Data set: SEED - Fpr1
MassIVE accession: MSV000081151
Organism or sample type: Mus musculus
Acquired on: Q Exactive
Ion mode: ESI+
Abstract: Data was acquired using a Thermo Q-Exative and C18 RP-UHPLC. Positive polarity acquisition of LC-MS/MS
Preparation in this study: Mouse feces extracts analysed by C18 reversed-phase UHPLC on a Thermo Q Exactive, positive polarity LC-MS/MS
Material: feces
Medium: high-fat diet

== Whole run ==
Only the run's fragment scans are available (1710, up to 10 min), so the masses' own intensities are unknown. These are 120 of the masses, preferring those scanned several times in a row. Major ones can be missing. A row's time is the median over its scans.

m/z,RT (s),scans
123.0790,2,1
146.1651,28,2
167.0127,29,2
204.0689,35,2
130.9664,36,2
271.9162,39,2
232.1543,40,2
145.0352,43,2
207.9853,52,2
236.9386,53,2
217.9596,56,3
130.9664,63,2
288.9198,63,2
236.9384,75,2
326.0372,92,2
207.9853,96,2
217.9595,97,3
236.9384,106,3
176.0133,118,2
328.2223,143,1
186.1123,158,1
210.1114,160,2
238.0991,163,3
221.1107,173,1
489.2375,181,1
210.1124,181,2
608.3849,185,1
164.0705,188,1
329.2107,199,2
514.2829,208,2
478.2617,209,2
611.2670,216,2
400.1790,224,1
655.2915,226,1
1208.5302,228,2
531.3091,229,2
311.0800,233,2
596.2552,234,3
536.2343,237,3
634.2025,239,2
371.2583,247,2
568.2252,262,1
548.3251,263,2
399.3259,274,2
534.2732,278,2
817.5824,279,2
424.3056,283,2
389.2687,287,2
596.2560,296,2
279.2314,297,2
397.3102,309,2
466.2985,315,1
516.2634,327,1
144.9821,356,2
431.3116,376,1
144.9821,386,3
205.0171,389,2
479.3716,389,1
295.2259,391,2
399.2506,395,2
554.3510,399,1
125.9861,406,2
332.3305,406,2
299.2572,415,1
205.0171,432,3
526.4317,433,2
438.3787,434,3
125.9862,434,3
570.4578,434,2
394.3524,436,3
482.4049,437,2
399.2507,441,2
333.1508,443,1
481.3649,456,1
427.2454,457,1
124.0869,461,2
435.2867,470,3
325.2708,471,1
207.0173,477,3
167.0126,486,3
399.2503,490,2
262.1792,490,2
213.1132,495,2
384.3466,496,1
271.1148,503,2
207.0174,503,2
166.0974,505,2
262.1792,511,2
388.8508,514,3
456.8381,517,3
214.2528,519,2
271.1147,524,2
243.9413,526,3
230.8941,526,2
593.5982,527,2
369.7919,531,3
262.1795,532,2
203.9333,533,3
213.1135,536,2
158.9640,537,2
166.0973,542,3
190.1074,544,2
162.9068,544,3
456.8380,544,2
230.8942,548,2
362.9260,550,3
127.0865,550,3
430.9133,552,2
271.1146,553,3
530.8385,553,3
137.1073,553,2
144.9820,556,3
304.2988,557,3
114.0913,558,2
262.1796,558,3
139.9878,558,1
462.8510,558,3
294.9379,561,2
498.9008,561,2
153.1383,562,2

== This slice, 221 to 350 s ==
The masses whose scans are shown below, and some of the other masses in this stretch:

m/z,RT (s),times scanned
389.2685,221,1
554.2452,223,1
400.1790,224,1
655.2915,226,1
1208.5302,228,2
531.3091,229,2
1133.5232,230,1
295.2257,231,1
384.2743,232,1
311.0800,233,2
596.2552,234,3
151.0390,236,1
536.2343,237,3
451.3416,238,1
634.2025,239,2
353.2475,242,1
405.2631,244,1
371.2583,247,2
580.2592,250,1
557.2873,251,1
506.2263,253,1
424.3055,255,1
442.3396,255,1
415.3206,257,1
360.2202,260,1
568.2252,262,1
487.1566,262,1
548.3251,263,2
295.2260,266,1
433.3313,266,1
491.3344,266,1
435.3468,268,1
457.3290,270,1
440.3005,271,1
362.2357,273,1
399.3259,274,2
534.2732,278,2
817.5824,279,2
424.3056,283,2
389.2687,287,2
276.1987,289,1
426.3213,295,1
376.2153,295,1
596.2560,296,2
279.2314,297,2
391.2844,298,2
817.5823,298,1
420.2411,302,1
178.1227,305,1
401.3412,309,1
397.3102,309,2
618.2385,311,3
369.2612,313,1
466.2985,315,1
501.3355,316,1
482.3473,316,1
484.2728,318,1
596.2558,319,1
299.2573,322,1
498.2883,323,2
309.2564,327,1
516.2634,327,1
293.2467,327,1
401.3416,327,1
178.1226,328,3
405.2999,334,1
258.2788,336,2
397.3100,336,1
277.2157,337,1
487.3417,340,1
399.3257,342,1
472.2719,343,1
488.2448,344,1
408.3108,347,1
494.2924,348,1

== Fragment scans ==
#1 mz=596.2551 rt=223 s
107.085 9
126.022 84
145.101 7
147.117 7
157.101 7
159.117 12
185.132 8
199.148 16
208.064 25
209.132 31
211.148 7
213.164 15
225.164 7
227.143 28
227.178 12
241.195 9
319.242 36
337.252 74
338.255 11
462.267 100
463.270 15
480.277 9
The ion is C26H46NO10S2+. (p = 0.97). Class: Steroids and steroid derivatives.
Peaks:
  107.085 C8H11+
  126.022 C2H8NO3S+
  145.101 C11H13+
  147.117 C11H15+
  157.101 C12H13+
  159.117 C12H15+
  185.132 C14H17+
  199.148 C15H19+
  208.064 C7H14NO4S+
  209.132 C16H17+
  211.148 C16H19+
  213.164 C16H21+
  225.164 C17H21+
  227.143 C16H19O+
  241.195 C18H25+
  319.242 C24H31+
  337.252 C24H33O+

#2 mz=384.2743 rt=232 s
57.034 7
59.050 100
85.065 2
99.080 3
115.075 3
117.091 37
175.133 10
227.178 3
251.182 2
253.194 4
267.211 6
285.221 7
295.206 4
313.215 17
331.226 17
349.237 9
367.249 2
The ion is C21H38NO5+. (p = 1.00).
Peaks:
  57.034 C3H5O+
  59.050 C3H7O+
  117.091 C6H13O2+
  175.133 C9H19O3+
  267.211 C20H27+
  285.221 C20H29O+
  331.226 C21H31O3+
  349.237 C21H33O4+

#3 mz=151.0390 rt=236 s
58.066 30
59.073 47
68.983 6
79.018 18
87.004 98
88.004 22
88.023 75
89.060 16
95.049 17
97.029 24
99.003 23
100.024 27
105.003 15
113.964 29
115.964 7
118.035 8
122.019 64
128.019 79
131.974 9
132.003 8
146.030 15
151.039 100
The ion is C8H7O3+. May be an in-source fragment. Much of the strong signal is not assigned to this ion.

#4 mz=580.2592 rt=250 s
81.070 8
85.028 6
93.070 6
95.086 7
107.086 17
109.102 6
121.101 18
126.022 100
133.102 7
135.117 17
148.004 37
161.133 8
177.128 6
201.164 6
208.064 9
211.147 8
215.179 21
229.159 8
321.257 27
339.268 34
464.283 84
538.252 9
Tentatively taurodeoxycholic acid 3-sulfate, CC(CCC(=O)NCCS(=O)(=O)O)C1CCC2C3CCC4CC(OS(=O)(=O)O)CCC4(C)C3CC(O)C12C (C26H45NO9S2, [M+H]+). (p = 0.55).
Peaks:
  81.070 C6H9+
  85.028 C4H5O2+
  93.070 C7H9+
  95.086 C7H11+
  107.086 C8H11+
  109.102 C8H13+
  121.101 C9H13+
  126.022 C2H8NO3S+
  133.102 C10H13+
  135.117 C10H15+
  161.133 C12H17+
  177.128 C12H17O+
  201.164 C15H21+
  208.064 C7H14NO4S+
  211.147 C16H19+
  215.179 C16H23+
  229.159 C16H21O+
  321.257 C24H33+
  339.268 C24H35O+
Possible structures for C26H45NO9S2 [M+H]+ (probability):
  taurodeoxycholic acid 3-sulfate, CC(CCC(=O)NCCS(=O)(=O)O)C1CCC2C3CCC4CC(OS(=O)(=O)O)CCC4(C)C3CC(O)C12C (55%)
  Taurochenodeoxycholic acid 7-sulfate, CC(CCC(=O)NCCS(=O)(=O)O)C1CCC2C3C(OS(=O)(=O)O)CC4CC(O)CCC4(C)C3CCC12C (4%)
  not listed (41%)

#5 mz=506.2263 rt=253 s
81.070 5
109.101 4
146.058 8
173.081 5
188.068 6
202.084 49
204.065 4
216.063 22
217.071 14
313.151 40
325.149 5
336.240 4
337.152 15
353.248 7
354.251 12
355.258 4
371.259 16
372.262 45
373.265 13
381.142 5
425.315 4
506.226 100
Ion C26H33N3NaO6+, likely [M+Na]+ of C26H33N3O6; structure open. (p = 0.86).
Peaks:
  81.070 C6H9+
  109.101 C8H13+
  146.058 C7H9NNaO+
  173.081 C8H13O4+
  188.068 C9H11NNaO2+
  202.084 C10H13NNaO2+
  216.063 C10H11NNaO3+
  217.071 C9H13O6+
  313.151 C15H23NO6+•
  337.152 C18H22N2NaO3+
  353.248 C24H33O2+
  381.142 C19H22N2NaO5+
  506.226 C26H33N3NaO6+ precursor

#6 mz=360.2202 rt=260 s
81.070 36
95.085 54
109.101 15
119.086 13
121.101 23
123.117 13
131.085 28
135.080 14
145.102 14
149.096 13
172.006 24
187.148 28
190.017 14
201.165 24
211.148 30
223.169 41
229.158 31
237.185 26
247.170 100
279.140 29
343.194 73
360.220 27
Best ion formula, uncertain: C18H34NO4S+. (p = 0.76).
Peaks:
  81.070 C6H9+
  95.085 C7H11+
  109.101 C8H13+
  119.086 C9H11+
  121.101 C9H13+
  123.117 C9H15+
  131.085 C10H11+
  135.080 C9H11O+
  145.102 C11H13+
  149.096 C10H13O+
  172.006 C6H6NO3S+
  187.148 C14H19+
  190.017 C6H8NO4S+
  201.165 C15H21+
  211.148 C16H19+
  223.169 C14H23O2+
  229.158 C16H21O+
  237.185 C15H25O2+
  247.170 C16H23O2+
  343.194 C18H31O4S+
  360.220 C18H34NO4S+ precursor

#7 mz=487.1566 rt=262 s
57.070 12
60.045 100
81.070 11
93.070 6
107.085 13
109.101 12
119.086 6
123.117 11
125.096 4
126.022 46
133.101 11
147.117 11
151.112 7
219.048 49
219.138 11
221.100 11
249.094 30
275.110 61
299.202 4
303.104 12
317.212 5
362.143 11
Ranked ion formulas (unconfirmed): C21H31N2O7S2+ 0.56. Assuming C21H31N2O7S2+: assigned product ions: 362.143 C19H24NO4S+, 317.212 C20H29O3+, 275.110 C16H19O2S+, 249.094 C14H17O2S+, 221.100 C13H17OS+, 219.138 C14H19O2+, 219.048 C12H11O2S+, 151.112 C10H15O+, 147.117 C11H15+, 133.101 C10H13+, 126.022 C2H8NO3S+, 123.117 C9H15+, 119.086 C9H11+, 109.101 C8H13+, 107.085 C8H11+, 93.070 C7H9+, 81.070 C6H9+, 60.045 C2H6NO+, 57.070 C4H9+.

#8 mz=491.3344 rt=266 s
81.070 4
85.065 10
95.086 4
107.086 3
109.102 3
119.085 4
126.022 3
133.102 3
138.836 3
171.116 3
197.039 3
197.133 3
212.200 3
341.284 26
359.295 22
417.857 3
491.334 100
By mass alone: 119.085 C9H11+, 109.102 C8H13+, 107.086 C8H11+, 95.086 C7H11+, 85.065 C5H9O+, 81.070 C6H9+.

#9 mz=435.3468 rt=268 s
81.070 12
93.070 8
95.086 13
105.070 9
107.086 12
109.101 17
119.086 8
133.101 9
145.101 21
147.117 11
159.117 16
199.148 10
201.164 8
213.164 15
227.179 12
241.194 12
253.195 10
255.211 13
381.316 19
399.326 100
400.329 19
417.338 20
[M+H-H2O]+ of C27H48O5; probably Latimerol, CC(CCCC(CO)CO)C1CCC2C3C(O)CC4CC(O)CCC4(C)C3CC(O)C12C or a near isomer. (p = 0.83).
Peaks:
  81.070 C6H9+
  93.070 C7H9+
  95.086 C7H11+
  105.070 C8H9+
  107.086 C8H11+
  109.101 C8H13+
  119.086 C9H11+
  133.101 C10H13+
  145.101 C11H13+
  147.117 C11H15+
  159.117 C12H15+
  199.148 C15H19+
  201.164 C15H21+
  213.164 C16H21+
  227.179 C17H23+
  381.316 C27H41O+
  399.326 C27H43O2+
  417.338 C27H45O3+

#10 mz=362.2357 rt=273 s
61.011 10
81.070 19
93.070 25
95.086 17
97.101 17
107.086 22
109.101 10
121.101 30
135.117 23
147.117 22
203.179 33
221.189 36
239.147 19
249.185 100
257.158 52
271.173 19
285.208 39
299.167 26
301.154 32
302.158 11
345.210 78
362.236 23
Best ion formula, uncertain: C18H36NO4S+. (p = 0.78).
Peaks:
  61.011 C2H5S+
  81.070 C6H9+
  93.070 C7H9+
  95.086 C7H11+
  97.101 C7H13+
  107.086 C8H11+
  109.101 C8H13+
  121.101 C9H13+
  135.117 C10H15+
  147.117 C11H15+
  203.179 C15H23+
  221.189 C15H25O+
  249.185 C16H25O2+
  257.158 C14H25O2S+
  271.173 C15H27O2S+
  299.167 C16H27O3S+
  345.210 C18H33O4S+
  362.236 C18H36NO4S+ precursor

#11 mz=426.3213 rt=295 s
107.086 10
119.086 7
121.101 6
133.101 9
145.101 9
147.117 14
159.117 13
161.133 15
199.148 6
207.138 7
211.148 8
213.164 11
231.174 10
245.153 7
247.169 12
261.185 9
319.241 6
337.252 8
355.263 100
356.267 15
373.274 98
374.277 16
Level 3: C24H40O5 | [M+NH4]+ | cholic acid or isomer | CC(CCC(=O)O)C1CCC2C3C(O)CC4CC(O)CCC4(C)C3CC(O)C12C. Compound class: Lipids and lipid-like molecules > Steroids and steroid derivatives.
Peaks:
  107.086 C8H11+
  119.086 C9H11+
  121.101 C9H13+
  133.101 C10H13+
  145.101 C11H13+
  147.117 C11H15+
  159.117 C12H15+
  161.133 C12H17+
  199.148 C15H19+
  213.164 C16H21+
  337.252 C24H33O+
  355.263 C24H35O2+
  373.274 C24H37O3+

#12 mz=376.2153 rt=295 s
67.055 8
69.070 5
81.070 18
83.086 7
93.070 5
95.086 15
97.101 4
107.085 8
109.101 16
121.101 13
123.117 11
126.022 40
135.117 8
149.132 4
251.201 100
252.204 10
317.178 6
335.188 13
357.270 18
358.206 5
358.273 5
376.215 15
Tentatively the lipid FA 16:2;O amide of taurine (C18H33NO5S, [M+H]+). (p = 0.62).
Peaks:
  67.055 C5H7+
  69.070 C5H9+
  81.070 C6H9+
  83.086 C6H11+
  93.070 C7H9+
  95.086 C7H11+
  97.101 C7H13+
  107.085 C8H11+
  109.101 C8H13+
  121.101 C9H13+
  123.117 C9H15+
  126.022 C2H8NO3S+
  135.117 C10H15+
  149.132 C11H17+
  251.201 C16H27O2+
  317.178 C16H29O4S+
  335.188 C16H31O5S+
  358.206 C18H32NO4S+
  376.215 C18H34NO5S+ precursor

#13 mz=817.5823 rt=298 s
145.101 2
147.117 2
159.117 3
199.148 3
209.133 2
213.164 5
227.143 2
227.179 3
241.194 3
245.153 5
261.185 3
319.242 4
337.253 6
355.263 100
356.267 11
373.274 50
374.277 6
Appears at about the same time as scan 11, and the two masses fit one molecule, C24H40O5, as [M+NH4]+ there and [2M+H]+ here. So this ion is probably C48H81O10+.
Peaks:
  213.164 C16H21+
  245.153 C16H21O2+
  337.253 C24H33O+
  355.263 C24H35O2+
  373.274 C24H37O3+

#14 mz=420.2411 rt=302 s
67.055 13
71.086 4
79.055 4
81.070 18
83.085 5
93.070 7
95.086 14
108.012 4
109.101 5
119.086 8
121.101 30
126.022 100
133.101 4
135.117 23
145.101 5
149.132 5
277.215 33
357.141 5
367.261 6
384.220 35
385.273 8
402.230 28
Ion C20H38NO6S+, likely [M+H]+ of C20H37NO6S; structure open. (p = 0.80).
Peaks:
  67.055 C5H7+
  71.086 C5H11+
  81.070 C6H9+
  83.085 C6H11+
  93.070 C7H9+
  95.086 C7H11+
  108.012 C2H6NO2S+
  109.101 C8H13+
  119.086 C9H11+
  121.101 C9H13+
  126.022 C2H8NO3S+
  135.117 C10H15+
  145.101 C11H13+
  149.132 C11H17+
  384.220 C20H34NO4S+
  402.230 C20H36NO5S+

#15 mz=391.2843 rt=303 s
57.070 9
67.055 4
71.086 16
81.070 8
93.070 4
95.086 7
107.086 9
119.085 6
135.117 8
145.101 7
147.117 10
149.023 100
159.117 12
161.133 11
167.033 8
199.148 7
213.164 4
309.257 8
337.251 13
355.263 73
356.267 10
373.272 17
The ion is C24H39O4+. (p = 1.00). Class: Steroids and steroid derivatives.
Peaks:
  57.070 C4H9+
  67.055 C5H7+
  71.086 C5H11+
  81.070 C6H9+
  95.086 C7H11+
  107.086 C8H11+
  119.085 C9H11+
  135.117 C10H15+
  145.101 C11H13+
  147.117 C11H15+
  149.023 C8H5O3+
  159.117 C12H15+
  161.133 C12H17+
  167.033 C8H7O4+
  199.148 C15H19+
  309.257 C23H33+
  355.263 C24H35O2+

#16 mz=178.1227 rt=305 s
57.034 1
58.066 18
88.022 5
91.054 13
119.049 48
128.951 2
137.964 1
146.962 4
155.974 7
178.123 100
The ion is C11H16NO+. (p = 1.00).
Peaks:
  58.066 C3H8N+
  91.054 C7H7+
  119.049 C8H7O+
  178.123 C11H16NO+ precursor
Possible structures for C11H16NO [M]+ (probability):
  (3-formylphenyl)methyl-trimethylazanium, C[N+](C)(C)Cc1cccc(C=O)c1 (34%)
  (2-formylphenyl)methyl-trimethylazanium, C[N+](C)(C)Cc1ccccc1C=O (27%)
  trimethyl(phenacyl)azanium, C[N+](C)(C)CC(=O)c1ccccc1 (16%)
  (4-formylphenyl)methyl-trimethylazanium, C[N+](C)(C)Cc1ccc(C=O)cc1 (4%)
  not listed (19%)

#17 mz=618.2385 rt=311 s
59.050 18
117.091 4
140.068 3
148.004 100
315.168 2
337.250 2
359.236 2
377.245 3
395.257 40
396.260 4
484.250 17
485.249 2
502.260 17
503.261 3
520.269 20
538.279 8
Ion C26H45NNaO10S2+, likely [M+Na]+ of C26H45NO10S2; structure open. (p = 0.97). Class: Steroids and steroid derivatives.
Peaks:
  59.050 C3H7O+
  117.091 C6H13O2+
  484.250 C22H39NNaO9+
  502.260 C25H42O8S+•
  538.279 C26H45NNaO7S+

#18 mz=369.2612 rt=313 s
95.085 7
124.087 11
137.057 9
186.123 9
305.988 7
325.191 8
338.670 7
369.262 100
The ion is C19H38NaO5+. Another ion of the same compound would help confirm this.

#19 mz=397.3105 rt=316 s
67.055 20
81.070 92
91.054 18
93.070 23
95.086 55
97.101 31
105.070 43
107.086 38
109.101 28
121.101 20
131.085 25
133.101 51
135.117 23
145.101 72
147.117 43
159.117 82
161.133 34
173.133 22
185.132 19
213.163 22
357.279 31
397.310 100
The ion is C27H41O2+. (p = 1.00). Class: Steroids and steroid derivatives.
Peaks:
  67.055 C5H7+
  81.070 C6H9+
  91.054 C7H7+
  93.070 C7H9+
  95.086 C7H11+
  97.101 C7H13+
  105.070 C8H9+
  107.086 C8H11+
  109.101 C8H13+
  121.101 C9H13+
  131.085 C10H11+
  133.101 C10H13+
  135.117 C10H15+
  145.101 C11H13+
  147.117 C11H15+
  159.117 C12H15+
  161.133 C12H17+
  173.133 C13H17+
  185.132 C14H17+
  213.163 C16H21+
  357.279 C24H37O2+
  397.310 C27H41O2+ precursor
Possible structures (probability):
  3beta,7alpha-Dihydroxy-5-cholestenoate, CC(CCCC(C)C1CCC2C3C(O)C=C4CC(O)CCC4(C)C3CCC12C)C(=O)O as [M+H-2H2O]+ (22%)
  CC(CCCC(C)C1CCC2C3C=CC4=CC(O)CCC4(C)C3CCC12C)C(=O)O as [M+H-H2O]+ (4%)
  3beta,4beta-dihydroxycholest-5-en-26-oate, CC(CCCC(C)C1CCC2C3CC=C4C(O)C(O)CCC4(C)C3CCC12C)C(=O)O as [M+H-2H2O]+ (4%)
  not listed (70%)

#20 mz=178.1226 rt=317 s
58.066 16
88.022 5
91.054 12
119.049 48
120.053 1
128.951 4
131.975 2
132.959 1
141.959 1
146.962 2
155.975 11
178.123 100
The ion is C11H16NO+. (p = 1.00).
Peaks:
  58.066 C3H8N+
  91.054 C7H7+
  119.049 C8H7O+
  178.123 C11H16NO+ precursor
Possible structures for C11H16NO [M]+ (probability):
  trimethyl(phenacyl)azanium, C[N+](C)(C)CC(=O)c1ccccc1 (23%)
  (3-formylphenyl)methyl-trimethylazanium, C[N+](C)(C)Cc1cccc(C=O)c1 (18%)
  (2-formylphenyl)methyl-trimethylazanium, C[N+](C)(C)Cc1ccccc1C=O (17%)
  (4-formylphenyl)methyl-trimethylazanium, C[N+](C)(C)Cc1ccc(C=O)cc1 (4%)
  not listed (38%)

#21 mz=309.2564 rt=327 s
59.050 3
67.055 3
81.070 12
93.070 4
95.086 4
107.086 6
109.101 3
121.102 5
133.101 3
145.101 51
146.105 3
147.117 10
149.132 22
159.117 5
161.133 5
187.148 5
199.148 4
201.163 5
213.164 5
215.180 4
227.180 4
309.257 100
Best ion formula, uncertain: C23H33+. (p = 0.58).
Peaks:
  67.055 C5H7+
  81.070 C6H9+
  93.070 C7H9+
  95.086 C7H11+
  107.086 C8H11+
  109.101 C8H13+
  121.102 C9H13+
  133.101 C10H13+
  145.101 C11H13+
  147.117 C11H15+
  149.132 C11H17+
  159.117 C12H15+
  161.133 C12H17+
  187.148 C14H19+
  199.148 C15H19+
  201.163 C15H21+
  213.164 C16H21+
  215.180 C16H23+
  227.180 C17H23+
  309.257 C23H33+ precursor

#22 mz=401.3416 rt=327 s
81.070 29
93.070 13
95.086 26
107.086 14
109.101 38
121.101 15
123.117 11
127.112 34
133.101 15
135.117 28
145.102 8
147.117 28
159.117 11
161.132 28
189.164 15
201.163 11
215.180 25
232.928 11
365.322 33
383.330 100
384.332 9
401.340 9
The ion is C27H45O2+. (p = 0.99). Class: Steroids and steroid derivatives.
Peaks:
  81.070 C6H9+
  93.070 C7H9+
  95.086 C7H11+
  107.086 C8H11+
  109.101 C8H13+
  121.101 C9H13+
  123.117 C9H15+
  127.112 C8H15O+
  133.101 C10H13+
  135.117 C10H15+
  145.102 C11H13+
  147.117 C11H15+
  159.117 C12H15+
  161.132 C12H17+
  189.164 C14H21+
  201.163 C15H21+
  215.180 C16H23+
  365.322 C27H41+
  383.330 C27H43O+
  401.340 C27H45O2+ precursor

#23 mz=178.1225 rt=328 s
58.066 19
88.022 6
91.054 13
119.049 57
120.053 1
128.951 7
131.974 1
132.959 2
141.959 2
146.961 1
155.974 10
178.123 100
The ion is C11H16NO+. (p = 1.00).
Peaks:
  58.066 C3H8N+
  91.054 C7H7+
  119.049 C8H7O+
  178.123 C11H16NO+ precursor
Possible structures for C11H16NO [M]+ (probability):
  (3-formylphenyl)methyl-trimethylazanium, C[N+](C)(C)Cc1cccc(C=O)c1 (34%)
  (2-formylphenyl)methyl-trimethylazanium, C[N+](C)(C)Cc1ccccc1C=O (27%)
  trimethyl(phenacyl)azanium, C[N+](C)(C)CC(=O)c1ccccc1 (16%)
  (4-formylphenyl)methyl-trimethylazanium, C[N+](C)(C)Cc1ccc(C=O)cc1 (4%)
  not listed (19%)

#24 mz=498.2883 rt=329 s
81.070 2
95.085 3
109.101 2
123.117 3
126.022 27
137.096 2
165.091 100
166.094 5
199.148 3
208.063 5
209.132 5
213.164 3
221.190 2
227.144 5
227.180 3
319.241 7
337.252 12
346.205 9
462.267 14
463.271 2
Ion C26H44NO6S+, likely [M+H]+ of C26H43NO6S; structure open. (p = 0.84).
Peaks:
  126.022 C2H8NO3S+
  165.091 C10H13O2+
  208.063 C7H14NO4S+
  209.132 C16H17+
  227.144 C16H19O+
  319.241 C24H31+
  337.252 C24H33O+
  346.205 C17H32NO4S+
  462.267 C26H40NO4S+
Possible structures for C26H43NO6S [M+H]+ (probability):
  Cc1c(C)c2c(c(C)c1O)CCC(C)(CCCC(C)CCCC(C)C(=O)NCCS(=O)(=O)O)O2 (in silico) (15%)
  not listed (85%)

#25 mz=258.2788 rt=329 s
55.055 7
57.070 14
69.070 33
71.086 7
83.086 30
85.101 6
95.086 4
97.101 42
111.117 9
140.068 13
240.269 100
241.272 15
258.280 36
Ion C16H36NO+, likely [M+H]+ of C16H35NO; structure open. (p = 0.98).
Peaks:
  55.055 C4H7+
  57.070 C4H9+
  69.070 C5H9+
  71.086 C5H11+
  83.086 C6H11+
  85.101 C6H13+
  97.101 C7H13+
  111.117 C8H15+
  240.269 C16H34N+
  258.280 C16H36NO+ precursor
Possible structures for C16H35NO [M+H]+ (probability):
  1-aminohexadecan-2-ol, CCCCCCCCCCCCCCC(O)CN (22%)
  CCCCCCCCCCCCC(O)CCCN (in silico) (3%)
  not listed (75%)

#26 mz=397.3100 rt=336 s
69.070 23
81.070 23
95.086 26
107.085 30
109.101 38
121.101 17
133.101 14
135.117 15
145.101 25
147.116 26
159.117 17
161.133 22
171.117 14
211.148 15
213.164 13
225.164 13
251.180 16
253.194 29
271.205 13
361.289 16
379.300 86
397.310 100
The ion is C27H41O2+. (p = 1.00). Class: Steroids and steroid derivatives.
Peaks:
  69.070 C5H9+
  81.070 C6H9+
  95.086 C7H11+
  107.085 C8H11+
  109.101 C8H13+
  121.101 C9H13+
  133.101 C10H13+
  135.117 C10H15+
  145.101 C11H13+
  147.116 C11H15+
  159.117 C12H15+
  161.133 C12H17+
  171.117 C13H15+
  211.148 C16H19+
  213.164 C16H21+
  225.164 C17H21+
  251.180 C19H23+
  253.194 C19H25+
  271.205 C19H27O+
  361.289 C27H37+
  379.300 C27H39O+
  397.310 C27H41O2+ precursor

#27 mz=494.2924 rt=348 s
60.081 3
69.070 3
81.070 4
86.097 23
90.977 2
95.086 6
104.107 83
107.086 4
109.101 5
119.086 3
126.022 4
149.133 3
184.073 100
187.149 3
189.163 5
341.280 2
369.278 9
By mass alone: 109.101 C8H13+, 104.107 C5H14NO+, 95.086 C7H11+, 86.097 C5H12N+. Possible markers: 104.107 (choline).

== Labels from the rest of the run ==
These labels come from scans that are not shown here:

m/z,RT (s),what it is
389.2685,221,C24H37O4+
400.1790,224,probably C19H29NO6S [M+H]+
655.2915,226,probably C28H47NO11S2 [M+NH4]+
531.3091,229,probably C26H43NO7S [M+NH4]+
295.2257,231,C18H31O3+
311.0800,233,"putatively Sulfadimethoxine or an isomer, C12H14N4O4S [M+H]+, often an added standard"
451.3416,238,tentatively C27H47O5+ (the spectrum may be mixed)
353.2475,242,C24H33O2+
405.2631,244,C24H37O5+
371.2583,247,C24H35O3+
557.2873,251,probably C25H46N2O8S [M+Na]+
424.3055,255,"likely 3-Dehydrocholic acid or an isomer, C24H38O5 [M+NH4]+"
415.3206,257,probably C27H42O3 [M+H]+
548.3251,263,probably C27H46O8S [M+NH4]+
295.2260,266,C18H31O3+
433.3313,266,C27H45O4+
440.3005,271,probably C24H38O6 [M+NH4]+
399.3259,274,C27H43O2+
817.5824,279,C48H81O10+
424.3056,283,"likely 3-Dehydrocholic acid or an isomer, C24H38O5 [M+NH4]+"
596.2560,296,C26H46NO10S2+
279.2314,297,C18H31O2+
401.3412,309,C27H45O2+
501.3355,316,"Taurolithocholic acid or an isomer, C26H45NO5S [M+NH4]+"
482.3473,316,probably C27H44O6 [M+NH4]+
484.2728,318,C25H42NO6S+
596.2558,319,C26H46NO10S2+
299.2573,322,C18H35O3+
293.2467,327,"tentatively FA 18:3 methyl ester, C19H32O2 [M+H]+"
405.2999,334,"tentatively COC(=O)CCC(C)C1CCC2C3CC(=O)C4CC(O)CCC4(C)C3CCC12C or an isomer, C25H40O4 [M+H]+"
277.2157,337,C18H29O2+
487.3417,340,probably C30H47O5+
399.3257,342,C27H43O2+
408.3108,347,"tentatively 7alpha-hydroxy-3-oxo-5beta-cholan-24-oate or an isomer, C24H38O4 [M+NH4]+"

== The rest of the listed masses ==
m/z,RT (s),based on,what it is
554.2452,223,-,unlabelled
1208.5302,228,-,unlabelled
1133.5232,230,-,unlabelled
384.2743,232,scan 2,C21H38NO5+
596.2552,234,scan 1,C26H46NO10S2+
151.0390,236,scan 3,probably C8H7O3+ (the spectrum may be mixed)
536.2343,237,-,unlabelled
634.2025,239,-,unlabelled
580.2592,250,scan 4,"tentatively taurodeoxycholic acid 3-sulfate, C26H45NO9S2 [M+H]+"
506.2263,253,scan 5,probably C26H33N3O6 [M+Na]+
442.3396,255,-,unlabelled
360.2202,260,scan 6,tentatively C18H34NO4S+
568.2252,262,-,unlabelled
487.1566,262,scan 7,unlabelled
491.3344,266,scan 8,unlabelled
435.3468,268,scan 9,"likely Latimerol or an isomer, C27H48O5 [M+H-H2O]+"
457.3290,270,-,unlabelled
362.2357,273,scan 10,tentatively C18H36NO4S+
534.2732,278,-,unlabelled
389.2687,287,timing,probably [M+H-H2O]+ of the molecule that gives 424.3056 (likely 3-Dehydrocholic acid or an isomer)
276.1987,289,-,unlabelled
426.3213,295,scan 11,"tentatively cholic acid or an isomer, C24H40O5 [M+NH4]+"
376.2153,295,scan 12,"tentatively FA 16:2;O amide of taurine, C18H33NO5S [M+H]+"
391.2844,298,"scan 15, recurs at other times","C24H39O4+ (perhaps background, or a peak's tail)"
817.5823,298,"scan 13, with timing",probably [2M+H]+ of the molecule that gives 426.3213 (tentatively cholic acid or an isomer)
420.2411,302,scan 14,probably C20H37NO6S [M+H]+
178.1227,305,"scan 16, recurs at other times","C11H16NO+ (perhaps background, or a peak's tail)"
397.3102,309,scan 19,C27H41O2+
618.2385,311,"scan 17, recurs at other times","probably C26H45NO10S2 [M+Na]+ (perhaps background, or a peak's tail)"
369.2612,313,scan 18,probably C19H38NaO5+
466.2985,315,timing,probably [M+H-H2O]+ of the molecule that gives 501.3355 (Taurolithocholic acid or an isomer)
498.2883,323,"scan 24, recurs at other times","probably C26H43NO6S [M+H]+ (perhaps background, or a peak's tail)"
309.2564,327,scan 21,tentatively C23H33+
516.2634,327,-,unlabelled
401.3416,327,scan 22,C27H45O2+
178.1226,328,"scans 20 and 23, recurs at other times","C11H16NO+ (perhaps background, or a peak's tail)"
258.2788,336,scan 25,probably C16H35NO [M+H]+
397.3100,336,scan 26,C27H41O2+
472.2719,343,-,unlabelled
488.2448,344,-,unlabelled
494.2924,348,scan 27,unlabelled

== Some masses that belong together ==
- At 283 s, 2 masses probably come from one molecule, likely 3-Dehydrocholic acid or an isomer (C24H38O5): 424.3056 [M+NH4]+ and 389.2687 [M+H-H2O]+.
- At 295 s, 2 masses probably come from one molecule, tentatively cholic acid or an isomer (C24H40O5): 426.3213 [M+NH4]+ and 817.5823 [2M+H]+.
- At 316 s, 2 masses probably come from one molecule, Taurolithocholic acid or an isomer (C26H45NO5S): 501.3355 [M+NH4]+ and 466.2985 [M+H-H2O]+.